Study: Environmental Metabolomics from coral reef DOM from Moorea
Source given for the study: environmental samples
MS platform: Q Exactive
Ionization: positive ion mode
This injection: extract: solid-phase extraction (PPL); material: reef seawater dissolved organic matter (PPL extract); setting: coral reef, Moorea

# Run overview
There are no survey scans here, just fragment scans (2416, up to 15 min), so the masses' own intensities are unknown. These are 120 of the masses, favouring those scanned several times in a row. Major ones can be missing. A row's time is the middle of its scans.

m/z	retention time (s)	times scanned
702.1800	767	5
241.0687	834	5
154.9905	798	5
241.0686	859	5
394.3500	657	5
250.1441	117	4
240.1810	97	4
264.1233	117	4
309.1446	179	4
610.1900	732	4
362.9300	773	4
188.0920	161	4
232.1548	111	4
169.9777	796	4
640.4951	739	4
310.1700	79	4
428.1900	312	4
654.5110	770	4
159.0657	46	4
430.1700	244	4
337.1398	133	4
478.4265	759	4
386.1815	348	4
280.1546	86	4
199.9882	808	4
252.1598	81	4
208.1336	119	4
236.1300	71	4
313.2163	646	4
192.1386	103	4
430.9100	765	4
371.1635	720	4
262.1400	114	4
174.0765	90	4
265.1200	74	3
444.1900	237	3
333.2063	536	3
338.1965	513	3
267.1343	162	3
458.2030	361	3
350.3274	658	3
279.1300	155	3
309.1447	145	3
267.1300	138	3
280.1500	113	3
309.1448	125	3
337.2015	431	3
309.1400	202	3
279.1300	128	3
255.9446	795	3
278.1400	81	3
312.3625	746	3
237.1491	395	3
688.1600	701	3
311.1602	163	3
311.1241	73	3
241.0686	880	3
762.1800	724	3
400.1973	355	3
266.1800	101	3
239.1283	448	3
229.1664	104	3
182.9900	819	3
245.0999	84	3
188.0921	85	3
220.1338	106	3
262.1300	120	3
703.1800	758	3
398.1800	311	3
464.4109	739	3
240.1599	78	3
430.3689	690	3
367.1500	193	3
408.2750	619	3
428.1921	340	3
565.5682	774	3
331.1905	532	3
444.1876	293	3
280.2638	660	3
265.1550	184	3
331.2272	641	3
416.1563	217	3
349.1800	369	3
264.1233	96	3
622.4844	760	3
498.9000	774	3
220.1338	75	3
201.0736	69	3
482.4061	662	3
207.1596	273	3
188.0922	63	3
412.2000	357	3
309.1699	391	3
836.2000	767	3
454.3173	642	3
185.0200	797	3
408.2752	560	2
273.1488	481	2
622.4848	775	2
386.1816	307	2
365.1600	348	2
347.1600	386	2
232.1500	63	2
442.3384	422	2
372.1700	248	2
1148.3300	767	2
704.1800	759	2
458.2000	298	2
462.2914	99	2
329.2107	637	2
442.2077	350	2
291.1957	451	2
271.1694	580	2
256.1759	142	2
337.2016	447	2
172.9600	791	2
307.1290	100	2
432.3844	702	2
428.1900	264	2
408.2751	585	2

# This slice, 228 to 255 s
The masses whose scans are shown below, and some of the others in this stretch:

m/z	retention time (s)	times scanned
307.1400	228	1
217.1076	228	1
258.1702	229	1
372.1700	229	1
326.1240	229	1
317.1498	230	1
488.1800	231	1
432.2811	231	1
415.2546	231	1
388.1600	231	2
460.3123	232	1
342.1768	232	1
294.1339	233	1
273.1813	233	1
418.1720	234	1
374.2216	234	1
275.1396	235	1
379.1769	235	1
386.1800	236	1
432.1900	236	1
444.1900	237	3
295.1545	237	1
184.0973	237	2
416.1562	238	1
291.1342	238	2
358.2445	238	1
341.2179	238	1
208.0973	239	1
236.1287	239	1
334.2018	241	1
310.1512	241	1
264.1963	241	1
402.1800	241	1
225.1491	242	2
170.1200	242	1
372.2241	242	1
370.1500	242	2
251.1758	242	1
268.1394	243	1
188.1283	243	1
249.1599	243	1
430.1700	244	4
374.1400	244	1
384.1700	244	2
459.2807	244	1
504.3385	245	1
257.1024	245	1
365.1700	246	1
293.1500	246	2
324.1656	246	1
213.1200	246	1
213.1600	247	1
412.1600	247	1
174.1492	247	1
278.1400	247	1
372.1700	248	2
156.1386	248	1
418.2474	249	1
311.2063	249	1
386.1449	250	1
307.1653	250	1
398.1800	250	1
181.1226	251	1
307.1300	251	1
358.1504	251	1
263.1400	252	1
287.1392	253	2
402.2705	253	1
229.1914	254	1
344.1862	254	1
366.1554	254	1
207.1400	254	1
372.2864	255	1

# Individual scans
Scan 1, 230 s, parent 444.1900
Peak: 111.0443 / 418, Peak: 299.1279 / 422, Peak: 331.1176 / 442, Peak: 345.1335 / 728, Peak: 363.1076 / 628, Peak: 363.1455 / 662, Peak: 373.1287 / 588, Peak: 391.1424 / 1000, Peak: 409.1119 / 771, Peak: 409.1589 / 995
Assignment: Composition C20H30NO10+; not identified further. (p = 1.00).
Assigned peaks: 373.1287 = C20H21O7+ | 363.1455 = C19H23O7+ | 363.1076 = C18H19O8+ | 345.1335 = C19H21O6+ | 331.1176 = C18H19O6+ | 299.1279 = C18H19O4+ | 111.0443 = C6H7O2+

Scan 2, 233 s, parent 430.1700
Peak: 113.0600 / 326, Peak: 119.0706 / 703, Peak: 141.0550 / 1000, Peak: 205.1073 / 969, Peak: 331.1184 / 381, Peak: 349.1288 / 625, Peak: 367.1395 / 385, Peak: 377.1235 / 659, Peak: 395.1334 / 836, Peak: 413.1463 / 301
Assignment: Tentative composition C19H28NO10+. (p = 0.76).
Assigned peaks: 413.1463 = C19H25O10+ | 395.1334 = C19H23O9+ | 377.1235 = C19H21O8+ | 367.1395 = C18H23O8+ | 349.1288 = C18H21O7+ | 331.1184 = C18H19O6+ | 205.1073 = C9H17O5+ | 141.0550 = C7H9O3+ | 119.0706 = C5H11O3+ | 113.0600 = C6H9O2+

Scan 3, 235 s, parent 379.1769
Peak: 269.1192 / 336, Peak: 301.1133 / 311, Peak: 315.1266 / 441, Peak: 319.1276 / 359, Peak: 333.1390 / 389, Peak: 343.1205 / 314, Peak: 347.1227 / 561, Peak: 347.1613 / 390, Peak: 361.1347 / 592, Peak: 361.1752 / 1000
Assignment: C20H27O7+; most likely C20H26O7 as [M+H]+. No structure assigned. This scan alone may not settle the call. (p = 0.84)

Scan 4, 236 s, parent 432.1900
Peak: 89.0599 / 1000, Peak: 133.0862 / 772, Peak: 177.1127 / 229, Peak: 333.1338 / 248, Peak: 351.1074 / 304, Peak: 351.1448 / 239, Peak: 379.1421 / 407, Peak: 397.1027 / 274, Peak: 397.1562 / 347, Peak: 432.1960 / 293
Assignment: Tentative composition C20H31KN3O5+. Another ion of the same compound would help confirm this. (p = 0.54).
Assigned peaks: 379.1421 = C20H24KN2O3+ | 351.1448 = C16H26KNO5+• | 333.1338 = C16H24KNO4+•

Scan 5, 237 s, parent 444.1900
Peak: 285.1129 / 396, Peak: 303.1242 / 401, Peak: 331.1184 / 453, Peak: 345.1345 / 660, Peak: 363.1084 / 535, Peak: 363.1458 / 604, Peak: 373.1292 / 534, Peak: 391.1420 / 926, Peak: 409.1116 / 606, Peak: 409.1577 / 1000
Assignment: Composition C20H30NO10+; not identified further. (p = 0.99).
Assigned peaks: 373.1292 = C20H21O7+ | 363.1458 = C19H23O7+ | 363.1084 = C18H19O8+ | 345.1345 = C19H21O6+ | 331.1184 = C18H19O6+ | 303.1242 = C17H19O5+ | 285.1129 = C17H17O4+

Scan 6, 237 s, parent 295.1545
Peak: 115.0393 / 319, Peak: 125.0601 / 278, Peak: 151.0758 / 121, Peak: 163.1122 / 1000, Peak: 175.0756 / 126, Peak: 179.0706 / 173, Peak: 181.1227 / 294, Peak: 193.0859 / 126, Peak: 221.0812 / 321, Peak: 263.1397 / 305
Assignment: Formula candidates: C16H23O5+, score 0.90. The first would be C16H22O5 as [M+H]+. If C16H23O5+: fragments: 221.0812 C12H13O4+, 193.0859 C11H13O3+, 181.1227 C11H17O2+, 179.0706 C10H11O3+, 175.0756 C11H11O2+, 163.1122 C11H15O+, 151.0758 C9H11O2+, 125.0601 C7H9O2+, 115.0393 C5H7O3+. Mass differences fit C5H8O4 to 163.1122.

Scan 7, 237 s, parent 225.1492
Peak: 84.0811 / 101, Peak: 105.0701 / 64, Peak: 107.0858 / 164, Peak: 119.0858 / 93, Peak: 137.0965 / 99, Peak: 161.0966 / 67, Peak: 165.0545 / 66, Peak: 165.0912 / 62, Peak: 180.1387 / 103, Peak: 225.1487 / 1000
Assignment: Fragments with one fitting formula: 137.0965 C9H13O+, 119.0858 C9H11+, 107.0858 C8H11+, 105.0701 C8H9+.

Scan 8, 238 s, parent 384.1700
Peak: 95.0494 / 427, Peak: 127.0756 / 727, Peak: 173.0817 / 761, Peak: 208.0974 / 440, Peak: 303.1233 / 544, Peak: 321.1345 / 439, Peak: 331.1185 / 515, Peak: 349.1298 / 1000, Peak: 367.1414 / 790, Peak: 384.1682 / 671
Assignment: Fragments with one fitting formula: 127.0756 C7H11O2+, 95.0494 C6H7O+.

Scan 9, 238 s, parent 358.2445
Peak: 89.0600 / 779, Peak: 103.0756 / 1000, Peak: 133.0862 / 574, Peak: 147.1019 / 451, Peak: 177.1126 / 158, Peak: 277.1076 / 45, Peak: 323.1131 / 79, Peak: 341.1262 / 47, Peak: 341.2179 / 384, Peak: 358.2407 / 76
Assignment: Tentatively COCCOCCOCCOCCOCCOCCOCCO or a related isomer (C15H32O8, [M+NH4]+). (p = 0.51).
Possible structures for C15H32O8 [M+NH4]+ (probability): COCCOCCOCCOCCOCCOCCOCCO: 0.40 | something else: 0.60
Assigned peaks: 358.2407 = C15H36NO8+ precursor | 341.2179 = C15H33O8+ | 177.1126 = C8H17O4+ | 147.1019 = C7H15O3+ | 133.0862 = C6H13O3+ | 103.0756 = C5H11O2+ | 89.0600 = C4H9O2+

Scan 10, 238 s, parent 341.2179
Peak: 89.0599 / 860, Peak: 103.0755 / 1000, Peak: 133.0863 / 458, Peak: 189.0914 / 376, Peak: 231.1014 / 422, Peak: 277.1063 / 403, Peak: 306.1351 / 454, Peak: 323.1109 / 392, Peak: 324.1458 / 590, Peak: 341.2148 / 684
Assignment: Comes out with scan 9, and the two masses fit one molecule, C15H32O8, as [M+NH4]+ there and [M+H]+ here. Going by this scan only: Fragments with one fitting formula: 133.0863 C6H13O3+, 103.0755 C5H11O2+, 89.0599 C4H9O2+. Often a marker: 133.0863 (polyethylene glycol unit), 89.0599 (polyethylene glycol unit); isomers are possible.

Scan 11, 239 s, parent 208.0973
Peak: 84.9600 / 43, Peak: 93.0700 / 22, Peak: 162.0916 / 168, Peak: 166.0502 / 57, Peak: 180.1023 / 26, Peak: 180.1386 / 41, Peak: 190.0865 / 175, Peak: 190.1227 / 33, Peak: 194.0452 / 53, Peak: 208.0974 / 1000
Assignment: Composition C11H14NO3+; not identified further. (p = 0.99).
Assigned peaks: 208.0974 = C11H14NO3+ precursor | 190.0865 = C11H12NO2+ | 180.1023 = C10H14NO2+ | 166.0502 = C8H8NO3+ | 162.0916 = C10H12NO+ | 93.0700 = C7H9+

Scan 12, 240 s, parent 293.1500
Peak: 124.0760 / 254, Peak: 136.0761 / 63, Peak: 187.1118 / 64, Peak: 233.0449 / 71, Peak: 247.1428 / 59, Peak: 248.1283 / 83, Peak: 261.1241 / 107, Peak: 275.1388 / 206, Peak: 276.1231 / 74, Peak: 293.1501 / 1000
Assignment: C15H21N2O4+; most likely C15H20N2O4 as [M+H]+. No structure assigned. (p = 0.85).
Assigned peaks: 293.1501 = C15H21N2O4+ precursor | 276.1231 = C15H18NO4+ | 275.1388 = C15H19N2O3+ | 261.1241 = C14H17N2O3+ | 248.1283 = C14H18NO3+ | 187.1118 = C13H15O+ | 136.0761 = C8H10NO+ | 124.0760 = C7H10NO+

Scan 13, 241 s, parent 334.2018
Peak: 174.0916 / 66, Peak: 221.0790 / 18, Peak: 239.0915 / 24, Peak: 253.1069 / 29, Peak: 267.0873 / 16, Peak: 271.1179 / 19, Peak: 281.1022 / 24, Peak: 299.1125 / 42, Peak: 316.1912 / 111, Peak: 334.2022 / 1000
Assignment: C19H28NO4+; most likely C19H27NO4 as [M+H]+. No structure assigned.

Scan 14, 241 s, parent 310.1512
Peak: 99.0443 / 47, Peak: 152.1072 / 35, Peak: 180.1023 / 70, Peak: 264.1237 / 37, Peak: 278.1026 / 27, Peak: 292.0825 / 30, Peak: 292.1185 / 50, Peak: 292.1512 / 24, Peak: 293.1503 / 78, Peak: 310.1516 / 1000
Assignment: Tentative composition C12H24NO8+. This scan alone may not settle the call.

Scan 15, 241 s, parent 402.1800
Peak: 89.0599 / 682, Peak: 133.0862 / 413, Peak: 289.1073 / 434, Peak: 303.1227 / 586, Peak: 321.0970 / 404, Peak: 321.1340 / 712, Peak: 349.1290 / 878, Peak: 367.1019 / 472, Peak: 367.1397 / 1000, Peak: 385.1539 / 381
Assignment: Reads as calcium adduct ion (CaC17H32NO7+). (p = 0.85)

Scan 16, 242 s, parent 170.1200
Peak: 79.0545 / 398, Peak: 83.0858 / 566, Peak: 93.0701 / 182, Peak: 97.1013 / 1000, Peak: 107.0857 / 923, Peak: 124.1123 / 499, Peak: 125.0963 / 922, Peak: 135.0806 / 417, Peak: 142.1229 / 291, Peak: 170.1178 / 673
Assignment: C9H16NO2+; most likely C9H15NO2 as [M+H]+. No structure assigned. (p = 0.81).
Assigned peaks: 170.1178 = C9H16NO2+ precursor | 142.1229 = C8H16NO+ | 135.0806 = C9H11O+ | 125.0963 = C8H13O+ | 124.1123 = C8H14N+ | 107.0857 = C8H11+ | 97.1013 = C7H13+ | 93.0701 = C7H9+ | 83.0858 = C6H11+ | 79.0545 = C6H7+

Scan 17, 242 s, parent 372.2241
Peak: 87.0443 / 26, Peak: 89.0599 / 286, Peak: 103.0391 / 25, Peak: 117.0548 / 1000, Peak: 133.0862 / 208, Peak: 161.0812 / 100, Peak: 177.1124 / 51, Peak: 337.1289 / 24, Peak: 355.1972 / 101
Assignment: Likely COC(=O)COCCOCCOCCOCCOCCOCCO (C15H30O9, [M+NH4]+). (p = 0.73). Class: Carboxylic acids and derivatives.
Possible structures for C15H30O9 [M+NH4]+ (probability): COC(=O)COCCOCCOCCOCCOCCOCCO: 0.73 | O=C(O)CCOCCOCCOCCOCCOCCOCCO: 0.05 | something else: 0.22
Assigned peaks: 355.1972 = C15H31O9+ | 177.1124 = C8H17O4+ (*CCOCCOCCOCCO) | 161.0812 = C7H13O4+ | 133.0862 = C6H13O3+ (*CCOCCOCCO) | 117.0548 = C5H9O3+ | 89.0599 = C4H9O2+ (*CCOCCO)

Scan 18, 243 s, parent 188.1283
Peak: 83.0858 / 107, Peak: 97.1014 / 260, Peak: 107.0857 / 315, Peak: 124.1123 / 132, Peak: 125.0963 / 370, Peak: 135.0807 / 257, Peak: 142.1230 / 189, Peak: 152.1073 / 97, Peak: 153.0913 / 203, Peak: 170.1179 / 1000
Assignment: Tentatively 9-amino-9-oxononanoic acid, NC(=O)CCCCCCCC(=O)O (C9H17NO3, [M+H]+). (p = 0.53). Class: Fatty Acyls.
Possible structures for C9H17NO3 [M+H]+ (probability): 9-amino-9-oxononanoic acid, NC(=O)CCCCCCCC(=O)O: 0.53 | 8-amino-7-oxononanoic acid, CC(N)C(=O)CCCCCC(=O)O: 0.07 | 8-amino-2-methyl-8-oxooctanoic acid, CC(CCCCCC(N)=O)C(=O)O: 0.05 | something else: 0.35
Assigned peaks: 170.1179 = C9H16NO2+ | 153.0913 = C9H13O2+ | 152.1073 = C9H14NO+ | 142.1230 = C8H16NO+ | 135.0807 = C9H11O+ | 125.0963 = C8H13O+ | 124.1123 = C8H14N+ | 107.0857 = C8H11+ | 97.1014 = C7H13+ | 83.0858 = C6H11+

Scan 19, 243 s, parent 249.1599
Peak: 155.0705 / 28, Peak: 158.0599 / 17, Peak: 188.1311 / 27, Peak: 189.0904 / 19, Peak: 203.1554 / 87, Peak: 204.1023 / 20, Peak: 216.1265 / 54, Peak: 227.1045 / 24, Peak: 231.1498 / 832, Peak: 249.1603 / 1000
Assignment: Composition C14H21N2O2+; not identified further. (p = 0.97).
Assigned peaks: 249.1603 = C14H21N2O2+ precursor | 231.1498 = C14H19N2O+ | 203.1554 = C13H19N2+

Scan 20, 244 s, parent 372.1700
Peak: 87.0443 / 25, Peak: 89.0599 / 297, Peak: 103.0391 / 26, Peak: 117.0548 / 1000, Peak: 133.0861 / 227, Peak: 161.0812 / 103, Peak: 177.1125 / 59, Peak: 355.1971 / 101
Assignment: Formula candidates: C14H30NO8S+, score 0.09. Fragments with one fitting formula: 133.0861 C6H13O3+, 117.0548 C5H9O3+, 89.0599 C4H9O2+. Often a marker: 133.0861 (polyethylene glycol unit), 89.0599 (polyethylene glycol unit); isomers are possible.

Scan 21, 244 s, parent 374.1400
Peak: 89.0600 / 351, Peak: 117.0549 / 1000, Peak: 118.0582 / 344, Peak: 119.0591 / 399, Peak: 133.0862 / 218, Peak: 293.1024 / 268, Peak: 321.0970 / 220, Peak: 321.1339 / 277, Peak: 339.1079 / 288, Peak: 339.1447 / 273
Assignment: Fragments with one fitting formula: 133.0862 C6H13O3+, 117.0549 C5H9O3+, 89.0600 C4H9O2+. Often a marker: 133.0862 (polyethylene glycol unit), 89.0600 (polyethylene glycol unit); isomers are possible.

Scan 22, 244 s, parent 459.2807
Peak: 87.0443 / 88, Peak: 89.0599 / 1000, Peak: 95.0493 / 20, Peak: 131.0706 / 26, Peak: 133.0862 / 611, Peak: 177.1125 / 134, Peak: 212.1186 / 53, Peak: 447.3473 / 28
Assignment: Likely decaethylene glycol, OCCOCCOCCOCCOCCOCCOCCOCCOCCOCCO (C20H42O11, [M+H]+). (p = 0.72). Class: Organooxygen compounds.
Possible structures for C20H42O11 [M+H]+ (probability): decaethylene glycol, OCCOCCOCCOCCOCCOCCOCCOCCOCCOCCO: 0.72 | something else: 0.28
Assigned peaks: 177.1125 = C8H17O4+ (*CCOCCOCCOCCO) | 133.0862 = C6H13O3+ (*CCOCCOCCO) | 89.0599 = C4H9O2+ (*CCOCCO) | 87.0443 = C4H7O2+

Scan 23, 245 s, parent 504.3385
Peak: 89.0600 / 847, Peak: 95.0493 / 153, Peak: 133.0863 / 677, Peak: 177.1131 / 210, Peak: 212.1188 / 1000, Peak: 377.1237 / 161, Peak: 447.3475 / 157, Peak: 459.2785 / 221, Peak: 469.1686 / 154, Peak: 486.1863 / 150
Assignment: Tentative composition C22H50NO11+.

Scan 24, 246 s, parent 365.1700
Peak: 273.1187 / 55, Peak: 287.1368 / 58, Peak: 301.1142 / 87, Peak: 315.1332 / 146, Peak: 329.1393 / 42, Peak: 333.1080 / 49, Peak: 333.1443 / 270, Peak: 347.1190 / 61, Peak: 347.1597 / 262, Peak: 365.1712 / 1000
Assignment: C18H25N2O6+; most likely C18H24N2O6 as [M+H]+. No structure assigned. (p = 0.83).
Assigned peaks: 365.1712 = C18H25N2O6+ precursor | 347.1597 = C18H23N2O5+ | 333.1443 = C17H21N2O5+ | 315.1332 = C17H19N2O4+ | 287.1368 = C13H21NO6+•

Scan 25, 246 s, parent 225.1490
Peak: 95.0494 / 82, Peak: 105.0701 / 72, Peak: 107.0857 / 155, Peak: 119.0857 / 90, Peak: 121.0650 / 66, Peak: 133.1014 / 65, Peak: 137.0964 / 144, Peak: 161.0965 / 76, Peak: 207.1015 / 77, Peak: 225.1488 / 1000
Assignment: C13H21O3+; most likely C13H20O3 as [M+H]+. No structure assigned. (p = 0.85).
Assigned peaks: 225.1488 = C13H21O3+ precursor | 161.0965 = C11H13O+ | 137.0964 = C9H13O+ | 133.1014 = C10H13+ | 121.0650 = C8H9O+ | 119.0857 = C9H11+ | 107.0857 = C8H11+ | 105.0701 = C8H9+ | 95.0494 = C6H7O+

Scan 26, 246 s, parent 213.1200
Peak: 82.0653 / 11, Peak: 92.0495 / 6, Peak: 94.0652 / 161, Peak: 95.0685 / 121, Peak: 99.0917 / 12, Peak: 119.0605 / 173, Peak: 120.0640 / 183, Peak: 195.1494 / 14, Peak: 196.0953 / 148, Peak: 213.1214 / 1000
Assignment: Fragments with one fitting formula: 99.0917 C5H11N2+.

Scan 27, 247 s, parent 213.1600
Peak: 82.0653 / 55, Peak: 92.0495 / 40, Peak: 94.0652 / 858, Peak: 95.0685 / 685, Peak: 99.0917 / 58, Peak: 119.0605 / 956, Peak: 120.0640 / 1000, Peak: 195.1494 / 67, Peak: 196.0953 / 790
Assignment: Composition C11H21N2O2+; not identified further. This scan alone may not settle the call.

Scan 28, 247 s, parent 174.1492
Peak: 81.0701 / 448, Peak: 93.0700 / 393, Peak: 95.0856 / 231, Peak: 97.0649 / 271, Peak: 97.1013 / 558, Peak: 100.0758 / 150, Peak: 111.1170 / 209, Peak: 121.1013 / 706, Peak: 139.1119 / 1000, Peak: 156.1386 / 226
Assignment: Composition C9H20NO2+; not identified further. (p = 1.00). Class: Fatty Acyls.
Assigned peaks: 156.1386 = C9H18NO+ | 139.1119 = C9H15O+ | 121.1013 = C9H13+ | 111.1170 = C8H15+ | 100.0758 = C5H10NO+ | 97.1013 = C7H13+ | 97.0649 = C6H9O+ | 95.0856 = C7H11+ | 93.0700 = C7H9+ | 81.0701 = C6H9+

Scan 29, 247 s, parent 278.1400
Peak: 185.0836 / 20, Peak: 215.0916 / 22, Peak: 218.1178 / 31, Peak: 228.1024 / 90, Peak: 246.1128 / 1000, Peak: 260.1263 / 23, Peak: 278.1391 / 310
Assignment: C15H20NO4+; most likely C15H19NO4 as [M+H]+. No structure assigned. (p = 0.87).
Assigned peaks: 278.1391 = C15H20NO4+ precursor | 246.1128 = C14H16NO3+ | 228.1024 = C14H14NO2+

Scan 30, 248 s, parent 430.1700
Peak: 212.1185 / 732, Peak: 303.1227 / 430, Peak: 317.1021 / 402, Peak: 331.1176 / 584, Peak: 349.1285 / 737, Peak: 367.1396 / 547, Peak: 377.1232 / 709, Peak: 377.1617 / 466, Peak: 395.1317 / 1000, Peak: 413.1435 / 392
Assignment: C19H28NO10+; most likely C19H24O10 as [M+NH4]+. No structure assigned. (p = 0.95).
Assigned peaks: 413.1435 = C19H25O10+ | 377.1232 = C19H21O8+ | 367.1396 = C18H23O8+ | 349.1285 = C18H21O7+ | 331.1176 = C18H19O6+ | 317.1021 = C17H17O6+ | 303.1227 = C17H19O5+

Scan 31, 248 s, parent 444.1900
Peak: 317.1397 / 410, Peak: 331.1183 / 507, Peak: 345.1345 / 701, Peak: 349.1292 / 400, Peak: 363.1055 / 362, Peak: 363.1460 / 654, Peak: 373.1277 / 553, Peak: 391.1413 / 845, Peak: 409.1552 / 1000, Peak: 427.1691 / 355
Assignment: C20H30NO10+; most likely C20H26O10 as [M+NH4]+. No structure assigned. (p = 0.95).
Assigned peaks: 391.1413 = C20H23O8+ | 373.1277 = C20H21O7+ | 363.1460 = C19H23O7+ | 349.1292 = C18H21O7+ | 345.1345 = C19H21O6+ | 331.1183 = C18H19O6+ | 317.1397 = C18H21O5+

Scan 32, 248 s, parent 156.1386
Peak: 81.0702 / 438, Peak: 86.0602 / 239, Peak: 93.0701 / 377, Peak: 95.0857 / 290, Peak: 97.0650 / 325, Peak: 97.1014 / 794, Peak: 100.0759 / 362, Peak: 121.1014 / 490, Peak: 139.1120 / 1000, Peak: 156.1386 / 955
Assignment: Composition C9H18NO+; not identified further. (p = 1.00).
Assigned peaks: 156.1386 = C9H18NO+ precursor | 139.1120 = C9H15O+ | 121.1014 = C9H13+ | 100.0759 = C5H10NO+ | 97.1014 = C7H13+ | 97.0650 = C6H9O+ | 95.0857 = C7H11+ | 93.0701 = C7H9+ | 86.0602 = C4H8NO+ | 81.0702 = C6H9+

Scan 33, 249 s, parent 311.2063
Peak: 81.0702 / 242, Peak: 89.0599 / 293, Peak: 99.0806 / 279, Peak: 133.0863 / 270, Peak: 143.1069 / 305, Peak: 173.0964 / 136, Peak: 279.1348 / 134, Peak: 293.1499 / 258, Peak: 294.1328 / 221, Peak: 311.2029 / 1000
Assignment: Fragments with one fitting formula: 133.0863 C6H13O3+, 99.0806 C6H11O+, 89.0599 C4H9O2+, 81.0702 C6H9+. Often a marker: 133.0863 (polyethylene glycol unit), 89.0599 (polyethylene glycol unit); isomers are possible.

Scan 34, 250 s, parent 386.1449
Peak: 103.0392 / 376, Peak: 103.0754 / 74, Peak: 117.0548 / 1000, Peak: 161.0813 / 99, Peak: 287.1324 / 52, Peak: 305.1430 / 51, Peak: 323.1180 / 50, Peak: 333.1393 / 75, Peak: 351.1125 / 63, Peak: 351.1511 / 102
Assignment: C17H24NO9+; most likely C17H20O9 as [M+NH4]+. No structure assigned. (p = 0.78).
Assigned peaks: 161.0813 = C7H13O4+ | 117.0548 = C5H9O3+ | 103.0754 = C5H11O2+ | 103.0392 = C4H7O3+

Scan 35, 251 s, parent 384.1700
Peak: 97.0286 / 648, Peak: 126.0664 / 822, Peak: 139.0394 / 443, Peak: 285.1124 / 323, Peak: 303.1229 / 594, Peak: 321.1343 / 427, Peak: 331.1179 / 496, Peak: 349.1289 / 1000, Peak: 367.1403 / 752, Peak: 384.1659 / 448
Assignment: Reads as metal adduct ion. (p = 0.63)

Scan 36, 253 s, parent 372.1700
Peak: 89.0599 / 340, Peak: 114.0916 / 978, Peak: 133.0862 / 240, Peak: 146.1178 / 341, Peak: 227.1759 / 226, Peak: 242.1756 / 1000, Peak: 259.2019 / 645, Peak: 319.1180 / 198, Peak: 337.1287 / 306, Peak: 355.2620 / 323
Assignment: Reads as calcium adduct ion (CaC16H30NO6+). This scan alone may not settle the call. (p = 0.78)

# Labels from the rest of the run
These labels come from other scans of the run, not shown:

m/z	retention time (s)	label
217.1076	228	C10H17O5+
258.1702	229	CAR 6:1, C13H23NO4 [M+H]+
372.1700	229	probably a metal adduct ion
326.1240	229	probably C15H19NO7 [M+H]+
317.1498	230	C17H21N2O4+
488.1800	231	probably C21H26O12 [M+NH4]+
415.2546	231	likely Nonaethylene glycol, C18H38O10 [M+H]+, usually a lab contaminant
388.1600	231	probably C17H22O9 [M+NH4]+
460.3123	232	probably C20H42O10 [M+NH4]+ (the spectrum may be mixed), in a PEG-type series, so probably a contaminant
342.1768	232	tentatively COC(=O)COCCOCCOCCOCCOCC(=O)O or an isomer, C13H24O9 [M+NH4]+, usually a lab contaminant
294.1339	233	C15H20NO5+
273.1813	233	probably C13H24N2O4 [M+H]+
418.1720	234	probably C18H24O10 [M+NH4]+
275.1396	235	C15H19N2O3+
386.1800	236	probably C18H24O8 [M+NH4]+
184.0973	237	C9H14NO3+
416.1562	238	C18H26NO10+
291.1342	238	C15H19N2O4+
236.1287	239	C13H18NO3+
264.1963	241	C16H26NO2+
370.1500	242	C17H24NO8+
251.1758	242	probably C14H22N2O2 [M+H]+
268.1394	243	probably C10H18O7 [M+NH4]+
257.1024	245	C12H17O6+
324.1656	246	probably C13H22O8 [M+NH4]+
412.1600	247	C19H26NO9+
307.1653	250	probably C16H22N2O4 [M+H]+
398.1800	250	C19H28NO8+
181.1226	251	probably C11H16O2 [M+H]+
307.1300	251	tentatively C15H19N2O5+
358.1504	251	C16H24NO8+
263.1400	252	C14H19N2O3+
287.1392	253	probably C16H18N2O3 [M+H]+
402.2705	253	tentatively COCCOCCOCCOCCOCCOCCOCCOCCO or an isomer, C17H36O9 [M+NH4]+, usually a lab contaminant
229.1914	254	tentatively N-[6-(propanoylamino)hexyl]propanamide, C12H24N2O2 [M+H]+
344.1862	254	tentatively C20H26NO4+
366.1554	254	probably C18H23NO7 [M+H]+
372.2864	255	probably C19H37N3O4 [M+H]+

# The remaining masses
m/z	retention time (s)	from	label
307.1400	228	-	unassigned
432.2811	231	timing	probably [M+NH4]+ of the molecule that gives 415.2546 (likely Nonaethylene glycol), usually a lab contaminant
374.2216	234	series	likely an ethoxylated polymer, in a series 44.026 Da apart in neutral mass
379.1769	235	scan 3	probably C20H26O7 [M+H]+
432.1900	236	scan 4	tentatively C20H31KN3O5+
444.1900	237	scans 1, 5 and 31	probably C20H26O10 [M+NH4]+
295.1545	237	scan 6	unassigned
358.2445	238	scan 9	tentatively COCCOCCOCCOCCOCCOCCOCCO or an isomer, C15H32O8 [M+NH4]+, usually a lab contaminant
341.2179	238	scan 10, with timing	probably [M+H]+ of the molecule that gives 358.2445 (tentatively COCCOCCOCCOCCOCCOCCOCCO or an isomer), usually a lab contaminant
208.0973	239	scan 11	C11H14NO3+
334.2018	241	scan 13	probably C19H27NO4 [M+H]+
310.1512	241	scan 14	tentatively C12H24NO8+
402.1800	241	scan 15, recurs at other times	probably a calcium adduct ion (perhaps background, or a peak's tail)
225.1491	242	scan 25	probably C13H20O3 [M+H]+
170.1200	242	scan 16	probably C9H15NO2 [M+H]+
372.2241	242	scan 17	likely COC(=O)COCCOCCOCCOCCOCCOCCO, C15H30O9 [M+NH4]+, usually a lab contaminant
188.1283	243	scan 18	tentatively 9-amino-9-oxononanoic acid, C9H17NO3 [M+H]+
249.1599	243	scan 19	C14H21N2O2+
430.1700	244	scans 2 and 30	probably C19H24O10 [M+NH4]+
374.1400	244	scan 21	unassigned
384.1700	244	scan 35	probably a metal adduct ion
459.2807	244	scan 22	likely decaethylene glycol, C20H42O11 [M+H]+, usually a lab contaminant
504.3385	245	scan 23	tentatively C22H50NO11+, in a PEG-type series, so probably a contaminant
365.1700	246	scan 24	probably C18H24N2O6 [M+H]+
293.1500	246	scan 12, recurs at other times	probably C15H20N2O4 [M+H]+ (perhaps background, or a peak's tail)
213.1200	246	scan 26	unassigned
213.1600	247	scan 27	probably C11H21N2O2+
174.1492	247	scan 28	C9H20NO2+
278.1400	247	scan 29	probably C15H19NO4 [M+H]+
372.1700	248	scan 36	probably a calcium adduct ion
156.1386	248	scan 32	C9H18NO+
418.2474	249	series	likely an ethoxylated polymer, in a series 44.026 Da apart in neutral mass
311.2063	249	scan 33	unassigned
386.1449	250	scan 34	probably C17H20O9 [M+NH4]+
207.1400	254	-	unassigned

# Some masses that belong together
- At 231 s, 2 masses probably come from one molecule, likely Nonaethylene glycol (C18H38O10), usually a lab contaminant: 415.2546 [M+H]+ and 432.2811 [M+NH4]+.
- At 238 s, 2 masses probably come from one molecule, tentatively COCCOCCOCCOCCOCCOCCOCCO or an isomer (C15H32O8), usually a lab contaminant: 358.2445 [M+NH4]+ and 341.2179 [M+H]+.